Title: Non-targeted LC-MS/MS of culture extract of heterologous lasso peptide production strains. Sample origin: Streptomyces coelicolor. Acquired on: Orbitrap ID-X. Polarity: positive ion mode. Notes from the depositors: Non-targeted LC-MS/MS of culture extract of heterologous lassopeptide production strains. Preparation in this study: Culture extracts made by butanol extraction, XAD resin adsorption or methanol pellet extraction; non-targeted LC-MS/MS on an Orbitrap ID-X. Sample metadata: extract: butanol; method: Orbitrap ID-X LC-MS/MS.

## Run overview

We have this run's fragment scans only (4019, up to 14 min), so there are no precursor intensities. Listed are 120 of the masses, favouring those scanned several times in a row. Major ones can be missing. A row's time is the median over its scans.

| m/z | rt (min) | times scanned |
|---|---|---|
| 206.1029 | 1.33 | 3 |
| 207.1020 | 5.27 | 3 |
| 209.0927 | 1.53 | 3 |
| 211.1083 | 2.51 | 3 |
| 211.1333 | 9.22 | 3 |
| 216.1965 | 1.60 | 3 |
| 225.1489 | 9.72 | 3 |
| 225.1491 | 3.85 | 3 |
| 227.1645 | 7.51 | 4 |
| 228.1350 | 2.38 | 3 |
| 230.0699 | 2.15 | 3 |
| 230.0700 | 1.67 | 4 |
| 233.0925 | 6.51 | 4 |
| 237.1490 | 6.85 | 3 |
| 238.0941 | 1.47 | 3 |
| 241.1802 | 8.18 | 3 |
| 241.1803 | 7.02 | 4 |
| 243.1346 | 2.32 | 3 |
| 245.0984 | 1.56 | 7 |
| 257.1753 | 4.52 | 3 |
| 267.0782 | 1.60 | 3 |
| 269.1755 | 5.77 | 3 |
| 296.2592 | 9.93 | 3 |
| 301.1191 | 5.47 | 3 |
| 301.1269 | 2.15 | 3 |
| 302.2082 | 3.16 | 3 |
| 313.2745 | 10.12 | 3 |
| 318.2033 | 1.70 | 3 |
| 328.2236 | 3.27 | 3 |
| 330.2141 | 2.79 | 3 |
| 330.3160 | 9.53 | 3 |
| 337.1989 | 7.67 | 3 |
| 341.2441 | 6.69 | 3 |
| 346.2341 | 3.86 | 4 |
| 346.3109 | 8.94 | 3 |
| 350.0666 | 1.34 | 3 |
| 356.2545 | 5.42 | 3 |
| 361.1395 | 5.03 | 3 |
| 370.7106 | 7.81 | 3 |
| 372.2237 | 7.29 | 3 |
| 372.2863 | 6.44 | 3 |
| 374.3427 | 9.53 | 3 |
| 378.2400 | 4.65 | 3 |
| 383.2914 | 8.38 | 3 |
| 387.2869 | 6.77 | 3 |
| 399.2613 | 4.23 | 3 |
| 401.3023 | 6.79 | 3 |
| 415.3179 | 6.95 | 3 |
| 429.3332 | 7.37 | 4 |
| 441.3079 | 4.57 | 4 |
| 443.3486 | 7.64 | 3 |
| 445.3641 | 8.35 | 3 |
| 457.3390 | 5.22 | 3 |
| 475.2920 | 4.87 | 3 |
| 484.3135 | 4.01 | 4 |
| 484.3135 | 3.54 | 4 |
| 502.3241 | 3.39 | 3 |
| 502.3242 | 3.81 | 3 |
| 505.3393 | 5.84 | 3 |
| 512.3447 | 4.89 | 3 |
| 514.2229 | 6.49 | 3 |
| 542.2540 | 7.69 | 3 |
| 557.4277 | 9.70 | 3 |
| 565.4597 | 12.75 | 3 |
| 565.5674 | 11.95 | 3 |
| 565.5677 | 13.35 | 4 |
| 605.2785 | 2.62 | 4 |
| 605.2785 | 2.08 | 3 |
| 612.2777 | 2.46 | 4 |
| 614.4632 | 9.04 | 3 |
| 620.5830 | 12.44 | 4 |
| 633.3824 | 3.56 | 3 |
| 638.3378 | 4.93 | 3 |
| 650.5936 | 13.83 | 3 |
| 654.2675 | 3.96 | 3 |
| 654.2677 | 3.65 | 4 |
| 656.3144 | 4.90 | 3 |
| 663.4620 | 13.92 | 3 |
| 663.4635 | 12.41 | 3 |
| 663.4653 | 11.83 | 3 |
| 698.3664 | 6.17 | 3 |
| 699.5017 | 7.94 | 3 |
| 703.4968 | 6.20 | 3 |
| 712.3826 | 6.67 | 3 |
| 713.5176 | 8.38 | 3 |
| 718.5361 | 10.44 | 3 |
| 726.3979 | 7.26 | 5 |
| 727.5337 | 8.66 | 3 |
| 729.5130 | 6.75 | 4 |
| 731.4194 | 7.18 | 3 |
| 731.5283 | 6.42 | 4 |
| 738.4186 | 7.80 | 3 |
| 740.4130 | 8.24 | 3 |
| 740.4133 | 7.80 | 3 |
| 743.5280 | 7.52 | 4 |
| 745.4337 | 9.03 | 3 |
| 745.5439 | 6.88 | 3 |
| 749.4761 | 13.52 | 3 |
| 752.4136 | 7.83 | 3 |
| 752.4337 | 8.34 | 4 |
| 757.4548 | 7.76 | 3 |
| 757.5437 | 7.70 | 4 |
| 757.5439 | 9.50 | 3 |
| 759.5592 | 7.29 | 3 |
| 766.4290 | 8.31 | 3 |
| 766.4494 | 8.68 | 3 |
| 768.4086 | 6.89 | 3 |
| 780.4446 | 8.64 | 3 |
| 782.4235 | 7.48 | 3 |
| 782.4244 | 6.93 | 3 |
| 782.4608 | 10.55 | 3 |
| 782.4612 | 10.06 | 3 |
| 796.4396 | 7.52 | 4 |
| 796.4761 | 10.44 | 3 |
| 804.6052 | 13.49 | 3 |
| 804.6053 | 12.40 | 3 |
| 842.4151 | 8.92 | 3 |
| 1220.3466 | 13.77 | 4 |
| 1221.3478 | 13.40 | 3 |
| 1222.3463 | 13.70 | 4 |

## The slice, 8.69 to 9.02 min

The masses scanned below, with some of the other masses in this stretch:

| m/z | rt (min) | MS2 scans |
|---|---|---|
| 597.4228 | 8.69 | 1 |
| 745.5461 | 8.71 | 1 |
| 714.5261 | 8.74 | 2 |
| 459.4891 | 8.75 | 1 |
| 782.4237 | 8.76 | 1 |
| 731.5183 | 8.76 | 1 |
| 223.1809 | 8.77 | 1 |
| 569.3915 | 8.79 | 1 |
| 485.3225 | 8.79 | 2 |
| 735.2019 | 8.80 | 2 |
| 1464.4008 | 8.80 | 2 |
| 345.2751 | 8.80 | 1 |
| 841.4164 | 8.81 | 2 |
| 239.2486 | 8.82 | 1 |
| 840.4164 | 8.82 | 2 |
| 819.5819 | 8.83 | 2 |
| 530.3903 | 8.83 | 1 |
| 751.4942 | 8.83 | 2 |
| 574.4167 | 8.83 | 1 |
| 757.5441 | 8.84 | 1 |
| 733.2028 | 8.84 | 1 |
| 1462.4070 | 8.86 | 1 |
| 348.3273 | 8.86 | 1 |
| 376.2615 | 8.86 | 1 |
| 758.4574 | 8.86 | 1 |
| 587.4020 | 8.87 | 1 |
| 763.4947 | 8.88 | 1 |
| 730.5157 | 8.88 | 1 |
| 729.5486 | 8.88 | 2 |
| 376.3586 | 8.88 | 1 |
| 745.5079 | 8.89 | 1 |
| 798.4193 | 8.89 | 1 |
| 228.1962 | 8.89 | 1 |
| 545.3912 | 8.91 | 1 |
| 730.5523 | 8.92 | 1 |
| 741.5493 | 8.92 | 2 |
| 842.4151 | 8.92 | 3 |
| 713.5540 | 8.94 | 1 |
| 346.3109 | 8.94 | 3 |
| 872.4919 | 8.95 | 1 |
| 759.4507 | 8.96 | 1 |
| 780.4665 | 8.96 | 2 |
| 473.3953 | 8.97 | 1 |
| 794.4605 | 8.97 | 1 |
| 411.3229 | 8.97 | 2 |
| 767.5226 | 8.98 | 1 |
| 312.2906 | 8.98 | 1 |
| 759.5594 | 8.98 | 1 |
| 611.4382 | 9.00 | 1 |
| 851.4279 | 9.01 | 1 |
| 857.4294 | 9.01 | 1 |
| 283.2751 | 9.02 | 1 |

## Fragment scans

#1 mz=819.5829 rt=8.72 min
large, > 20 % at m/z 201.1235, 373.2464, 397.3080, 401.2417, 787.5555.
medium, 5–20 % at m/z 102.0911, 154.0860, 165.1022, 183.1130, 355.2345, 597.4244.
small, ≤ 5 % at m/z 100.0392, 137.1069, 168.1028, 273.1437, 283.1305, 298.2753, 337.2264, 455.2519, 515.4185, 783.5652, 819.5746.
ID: Precursor loses CH4O to 787.5555. By mass alone: 165.1022 C9H13N2O+, 102.0911 C5H12NO+. No confident formula. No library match.

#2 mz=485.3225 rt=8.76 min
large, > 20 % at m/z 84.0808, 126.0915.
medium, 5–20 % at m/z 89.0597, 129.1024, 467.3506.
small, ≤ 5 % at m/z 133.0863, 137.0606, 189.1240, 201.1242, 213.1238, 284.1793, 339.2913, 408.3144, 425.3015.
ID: Assigned product ions: 129.1024 C6H13N2O+, 126.0915 C7H12NO+, 84.0808 C5H10N+. Tentative composition C25H45N2O7+. Confidence 0.64.

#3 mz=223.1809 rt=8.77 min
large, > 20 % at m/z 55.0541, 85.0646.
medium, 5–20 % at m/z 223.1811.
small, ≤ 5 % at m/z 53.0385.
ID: Fragment formulas: 85.0646 C5H9O+, 55.0541 C4H7+. C13H23N2O+; most likely C13H22N2O as [M+H]+. No structure assigned. Confidence 0.93.

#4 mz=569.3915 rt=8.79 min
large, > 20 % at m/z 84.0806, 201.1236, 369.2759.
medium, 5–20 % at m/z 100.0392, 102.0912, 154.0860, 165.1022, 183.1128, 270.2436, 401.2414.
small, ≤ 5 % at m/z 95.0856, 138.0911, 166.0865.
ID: By mass alone: 165.1022 C9H13N2O+, 102.0912 C5H12NO+, 100.0392 C4H6NO2+, 84.0806 C5H10N+. Ranked ion formulas (unconfirmed): C29H53N4O7+ 0.17. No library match.

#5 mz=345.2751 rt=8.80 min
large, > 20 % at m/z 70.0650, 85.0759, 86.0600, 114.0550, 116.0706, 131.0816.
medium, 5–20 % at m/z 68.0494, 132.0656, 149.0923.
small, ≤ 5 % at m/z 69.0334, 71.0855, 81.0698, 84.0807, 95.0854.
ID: Assigned product ions: 131.0816 C5H11N2O2+, 86.0600 C4H8NO+. C18H37N2O4+; most likely C18H36N2O4 as [M+H]+. No structure assigned. Confidence 0.93.

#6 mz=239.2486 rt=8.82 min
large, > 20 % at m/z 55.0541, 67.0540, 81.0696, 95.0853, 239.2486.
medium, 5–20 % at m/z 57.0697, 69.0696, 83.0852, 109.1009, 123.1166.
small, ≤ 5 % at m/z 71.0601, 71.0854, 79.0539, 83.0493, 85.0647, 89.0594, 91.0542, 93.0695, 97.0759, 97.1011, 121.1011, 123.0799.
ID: Assigned product ions: 95.0853 C7H11+, 81.0696 C6H9+, 67.0540 C5H7+. C15H31N2+; most likely C15H30N2 as [M+H]+. No structure assigned. Confidence 0.75.

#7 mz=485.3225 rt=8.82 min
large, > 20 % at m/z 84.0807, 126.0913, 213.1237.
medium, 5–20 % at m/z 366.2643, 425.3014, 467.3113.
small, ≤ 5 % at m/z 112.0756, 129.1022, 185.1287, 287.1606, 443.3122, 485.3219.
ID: Precursor loses C2H4O2 to 425.3014. Fragment formulas: 213.1237 C10H17N2O3+, 126.0913 C7H12NO+, 84.0807 C5H10N+. Tentative composition C25H45N2O7+. Confidence 0.64.

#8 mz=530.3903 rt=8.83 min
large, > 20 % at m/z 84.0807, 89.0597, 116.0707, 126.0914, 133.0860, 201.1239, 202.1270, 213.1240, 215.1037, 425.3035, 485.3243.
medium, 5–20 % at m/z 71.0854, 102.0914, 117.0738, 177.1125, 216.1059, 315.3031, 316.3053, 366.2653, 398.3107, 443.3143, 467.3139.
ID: Composition C25H56NO10+; not identified further. Confidence 0.97. Likely class: Glycerolipids. A better scan would help confirm this.

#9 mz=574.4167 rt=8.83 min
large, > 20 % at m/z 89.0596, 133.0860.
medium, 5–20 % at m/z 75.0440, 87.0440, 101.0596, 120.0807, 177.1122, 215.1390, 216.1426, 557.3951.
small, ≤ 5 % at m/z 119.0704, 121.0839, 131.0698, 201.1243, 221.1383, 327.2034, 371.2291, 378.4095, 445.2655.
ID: Assigned ions: 133.0860 C6H13O3+, 89.0596 C4H9O2+. C27H60NO11+; most likely C27H56O11 as [M+NH4]+. No structure assigned. Confidence 0.95.
Ranked candidates for C27H56O11 [M+NH4]+: CCCCCCCOCCOCCOCCOCCOCCOCCOCCOCCOCCOCCO (0.52); other (0.48)

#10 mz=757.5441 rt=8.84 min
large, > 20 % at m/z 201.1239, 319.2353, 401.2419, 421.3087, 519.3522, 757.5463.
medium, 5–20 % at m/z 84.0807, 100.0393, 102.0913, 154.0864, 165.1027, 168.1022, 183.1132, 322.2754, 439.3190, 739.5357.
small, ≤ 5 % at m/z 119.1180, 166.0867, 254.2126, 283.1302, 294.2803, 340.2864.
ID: Fragment formulas: 322.2754 C20H36NO2+, 201.1239 C9H17N2O3+, 84.0807 C5H10N+. Tentative composition C38H73N6O9+. Confidence 0.58.

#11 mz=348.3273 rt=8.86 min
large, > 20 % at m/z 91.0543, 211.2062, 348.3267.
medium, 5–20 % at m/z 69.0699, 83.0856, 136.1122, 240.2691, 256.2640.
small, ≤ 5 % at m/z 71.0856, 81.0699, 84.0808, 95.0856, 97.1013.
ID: Assigned ions: 256.2640 C16H34NO+, 240.2691 C16H34N+, 211.2062 C14H27O+, 91.0543 C7H7+. Composition C23H42NO+; not identified further. Confidence 1.00. Likely class: Benzene and substituted derivatives.

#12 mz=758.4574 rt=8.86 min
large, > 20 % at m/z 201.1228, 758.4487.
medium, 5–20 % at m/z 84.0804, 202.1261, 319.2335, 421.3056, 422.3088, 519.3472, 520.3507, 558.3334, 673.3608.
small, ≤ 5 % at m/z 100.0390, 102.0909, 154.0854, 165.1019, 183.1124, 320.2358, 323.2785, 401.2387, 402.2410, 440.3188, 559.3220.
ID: By mass alone: 100.0390 C4H6NO2+, 84.0804 C5H10N+. No confident formula. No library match.

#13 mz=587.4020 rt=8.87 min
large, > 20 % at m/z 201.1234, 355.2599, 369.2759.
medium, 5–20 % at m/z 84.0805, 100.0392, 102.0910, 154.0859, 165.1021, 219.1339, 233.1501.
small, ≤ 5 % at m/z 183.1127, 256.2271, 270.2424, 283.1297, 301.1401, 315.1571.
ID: Fragment formulas: 369.2759 C20H37N2O4+, 355.2599 C19H35N2O4+, 201.1234 C9H17N2O3+. Tentatively CC(C)CCCCCCCC(=O)N(O)CCCCCNC(=O)CCC(=O)N(O)CCCCCNC(=O)CCC(=O)O or a related isomer (C29H54N4O8, [M+H]+). Confidence 0.68.

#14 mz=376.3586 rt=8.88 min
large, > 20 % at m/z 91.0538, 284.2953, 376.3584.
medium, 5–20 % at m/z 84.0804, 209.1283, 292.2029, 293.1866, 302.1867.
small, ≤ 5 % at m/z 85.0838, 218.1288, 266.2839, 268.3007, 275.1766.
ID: Fragment formulas: 284.2953 C18H38NO+, 91.0538 C7H7+, 84.0804 C5H10N+. Composition C25H46NO+; not identified further. Confidence 1.00. Likely class: Benzene and substituted derivatives.
Ranked candidates for C25H46NO [M]+: benzyl-(2-hydroxyhexadecyl)-dimethylazanium, CCCCCCCCCCCCCCC(O)C[N+](C)(C)Cc1ccccc1 (0.12); C[N+](C)(CCCCCCCCCCCCCCCCO)Cc1ccccc1 (in silico) (0.09); other (0.79)

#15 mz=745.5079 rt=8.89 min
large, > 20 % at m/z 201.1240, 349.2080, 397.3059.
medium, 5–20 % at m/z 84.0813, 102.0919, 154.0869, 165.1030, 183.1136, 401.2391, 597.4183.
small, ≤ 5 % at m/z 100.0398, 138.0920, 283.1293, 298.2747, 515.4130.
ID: By mass alone: 165.1030 C9H13N2O+, 154.0869 C8H12NO2+, 102.0919 C5H12NO+, 84.0813 C5H10N+. No confident formula. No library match.

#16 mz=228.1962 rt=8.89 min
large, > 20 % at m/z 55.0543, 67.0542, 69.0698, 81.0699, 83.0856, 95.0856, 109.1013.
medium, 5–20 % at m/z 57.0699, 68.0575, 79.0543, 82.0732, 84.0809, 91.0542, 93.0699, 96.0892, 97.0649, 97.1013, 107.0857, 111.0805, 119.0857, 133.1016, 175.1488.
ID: Assigned ions: 109.1013 C8H13+, 95.0856 C7H11+, 81.0699 C6H9+, 69.0698 C5H9+, 67.0542 C5H7+, 55.0543 C4H7+. Composition C13H26NO2+; not identified further. Confidence 1.00.

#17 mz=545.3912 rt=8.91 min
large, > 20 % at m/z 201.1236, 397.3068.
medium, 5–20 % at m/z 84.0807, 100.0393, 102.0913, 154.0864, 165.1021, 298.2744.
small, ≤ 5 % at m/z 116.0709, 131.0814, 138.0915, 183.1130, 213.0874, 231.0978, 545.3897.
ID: By mass alone: 165.1021 C9H13N2O+, 154.0864 C8H12NO2+, 102.0913 C5H12NO+, 100.0393 C4H6NO2+, 84.0807 C5H10N+. Ranked ion formulas (unconfirmed): C27H53N4O7+ 0.27. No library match.

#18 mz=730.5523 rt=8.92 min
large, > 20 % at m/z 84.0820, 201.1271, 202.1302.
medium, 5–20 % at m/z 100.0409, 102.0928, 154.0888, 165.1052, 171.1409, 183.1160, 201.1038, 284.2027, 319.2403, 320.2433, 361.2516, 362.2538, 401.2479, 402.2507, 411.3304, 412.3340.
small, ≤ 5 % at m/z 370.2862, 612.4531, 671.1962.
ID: C37H73N6O8+; most likely C37H72N6O8 as [M+H]+. No structure assigned. Confidence 0.92. Likely class: Fatty Acyls. The selected precursor is its M+1 isotope peak.

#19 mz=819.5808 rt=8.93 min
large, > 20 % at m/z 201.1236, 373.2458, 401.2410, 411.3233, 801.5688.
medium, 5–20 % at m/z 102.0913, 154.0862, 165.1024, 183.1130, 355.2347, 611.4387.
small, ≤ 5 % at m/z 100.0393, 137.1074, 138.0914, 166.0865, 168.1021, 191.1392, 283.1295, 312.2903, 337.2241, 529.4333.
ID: Precursor loses H2O to 801.5688. By mass alone: 165.1024 C9H13N2O+, 154.0862 C8H12NO2+, 102.0913 C5H12NO+. No confident formula. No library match.

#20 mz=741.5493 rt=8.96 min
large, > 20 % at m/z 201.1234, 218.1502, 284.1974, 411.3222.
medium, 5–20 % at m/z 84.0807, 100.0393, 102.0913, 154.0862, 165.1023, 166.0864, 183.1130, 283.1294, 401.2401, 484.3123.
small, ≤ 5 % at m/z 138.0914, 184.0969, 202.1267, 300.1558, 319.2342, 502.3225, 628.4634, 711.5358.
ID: By mass alone: 165.1023 C9H13N2O+, 154.0862 C8H12NO2+, 102.0913 C5H12NO+, 100.0393 C4H6NO2+, 84.0807 C5H10N+. Ranked ion formulas (unconfirmed): C38H73N6O8+ 0.13. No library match.

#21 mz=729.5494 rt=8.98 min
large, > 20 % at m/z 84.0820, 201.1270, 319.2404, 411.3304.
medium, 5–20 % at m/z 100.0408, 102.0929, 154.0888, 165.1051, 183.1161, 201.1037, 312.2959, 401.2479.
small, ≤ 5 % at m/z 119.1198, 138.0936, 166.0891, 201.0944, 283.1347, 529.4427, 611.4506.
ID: Fragment formulas: 411.3304 C17H43N6O5+, 401.2479 C28H33O2+, 201.1270 C14H17O+. Tentatively CCCCCCCCCCCCCC(=O)N(O)CCCCCNC(=O)CCC(=O)N(O)CCCCCNC(=O)CCC(=O)N(O)CCCCCN or a related isomer (C37H72N6O8, [M+H]+). Confidence 0.57.

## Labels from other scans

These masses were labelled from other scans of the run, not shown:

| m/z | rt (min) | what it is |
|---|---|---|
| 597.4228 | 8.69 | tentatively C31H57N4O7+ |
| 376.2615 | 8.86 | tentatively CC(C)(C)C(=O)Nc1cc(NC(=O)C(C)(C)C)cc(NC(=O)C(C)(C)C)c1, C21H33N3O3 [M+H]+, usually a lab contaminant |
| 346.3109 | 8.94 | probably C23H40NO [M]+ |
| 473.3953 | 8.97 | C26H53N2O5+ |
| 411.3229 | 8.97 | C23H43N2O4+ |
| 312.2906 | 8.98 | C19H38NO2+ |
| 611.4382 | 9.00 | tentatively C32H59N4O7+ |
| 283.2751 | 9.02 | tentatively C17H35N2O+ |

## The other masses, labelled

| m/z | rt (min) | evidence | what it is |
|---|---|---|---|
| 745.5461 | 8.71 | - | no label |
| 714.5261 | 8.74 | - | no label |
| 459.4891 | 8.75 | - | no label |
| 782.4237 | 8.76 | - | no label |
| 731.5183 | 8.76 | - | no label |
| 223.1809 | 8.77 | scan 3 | probably C13H22N2O [M+H]+ |
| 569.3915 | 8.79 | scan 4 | no label |
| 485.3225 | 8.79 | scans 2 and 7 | tentatively C25H45N2O7+ |
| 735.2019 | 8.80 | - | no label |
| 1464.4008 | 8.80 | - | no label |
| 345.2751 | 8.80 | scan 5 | probably C18H36N2O4 [M+H]+ |
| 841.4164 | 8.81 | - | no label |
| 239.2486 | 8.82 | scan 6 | probably C15H30N2 [M+H]+ |
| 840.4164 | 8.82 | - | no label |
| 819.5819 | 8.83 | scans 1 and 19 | no label |
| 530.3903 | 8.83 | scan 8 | probably C25H56NO10+ |
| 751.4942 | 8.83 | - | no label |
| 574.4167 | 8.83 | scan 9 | probably C27H56O11 [M+NH4]+ |
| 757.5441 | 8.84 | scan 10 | tentatively C38H73N6O9+ |
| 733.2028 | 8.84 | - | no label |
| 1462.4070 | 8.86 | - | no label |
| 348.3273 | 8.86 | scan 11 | C23H42NO+ |
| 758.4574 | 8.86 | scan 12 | no label |
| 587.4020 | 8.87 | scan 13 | tentatively CC(C)CCCCCCCC(=O)N(O)CCCCCNC(=O)CCC(=O)N(O)CCCCCNC(=O)CCC(=O)O or an isomer, C29H54N4O8 [M+H]+ |
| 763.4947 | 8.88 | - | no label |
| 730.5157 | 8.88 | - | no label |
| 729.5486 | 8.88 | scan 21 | tentatively CCCCCCCCCCCCCC(=O)N(O)CCCCCNC(=O)CCC(=O)N(O)CCCCCNC(=O)CCC(=O)N(O)CCCCCN or an isomer, C37H72N6O8 [M+H]+ |
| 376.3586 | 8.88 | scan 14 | C25H46NO+ |
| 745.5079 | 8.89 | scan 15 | no label |
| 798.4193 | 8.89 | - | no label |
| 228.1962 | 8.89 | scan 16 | C13H26NO2+ |
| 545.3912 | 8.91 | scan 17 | no label |
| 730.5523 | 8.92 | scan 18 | perhaps an isotope peak of C37H73N6O8+ |
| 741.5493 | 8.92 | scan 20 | no label |
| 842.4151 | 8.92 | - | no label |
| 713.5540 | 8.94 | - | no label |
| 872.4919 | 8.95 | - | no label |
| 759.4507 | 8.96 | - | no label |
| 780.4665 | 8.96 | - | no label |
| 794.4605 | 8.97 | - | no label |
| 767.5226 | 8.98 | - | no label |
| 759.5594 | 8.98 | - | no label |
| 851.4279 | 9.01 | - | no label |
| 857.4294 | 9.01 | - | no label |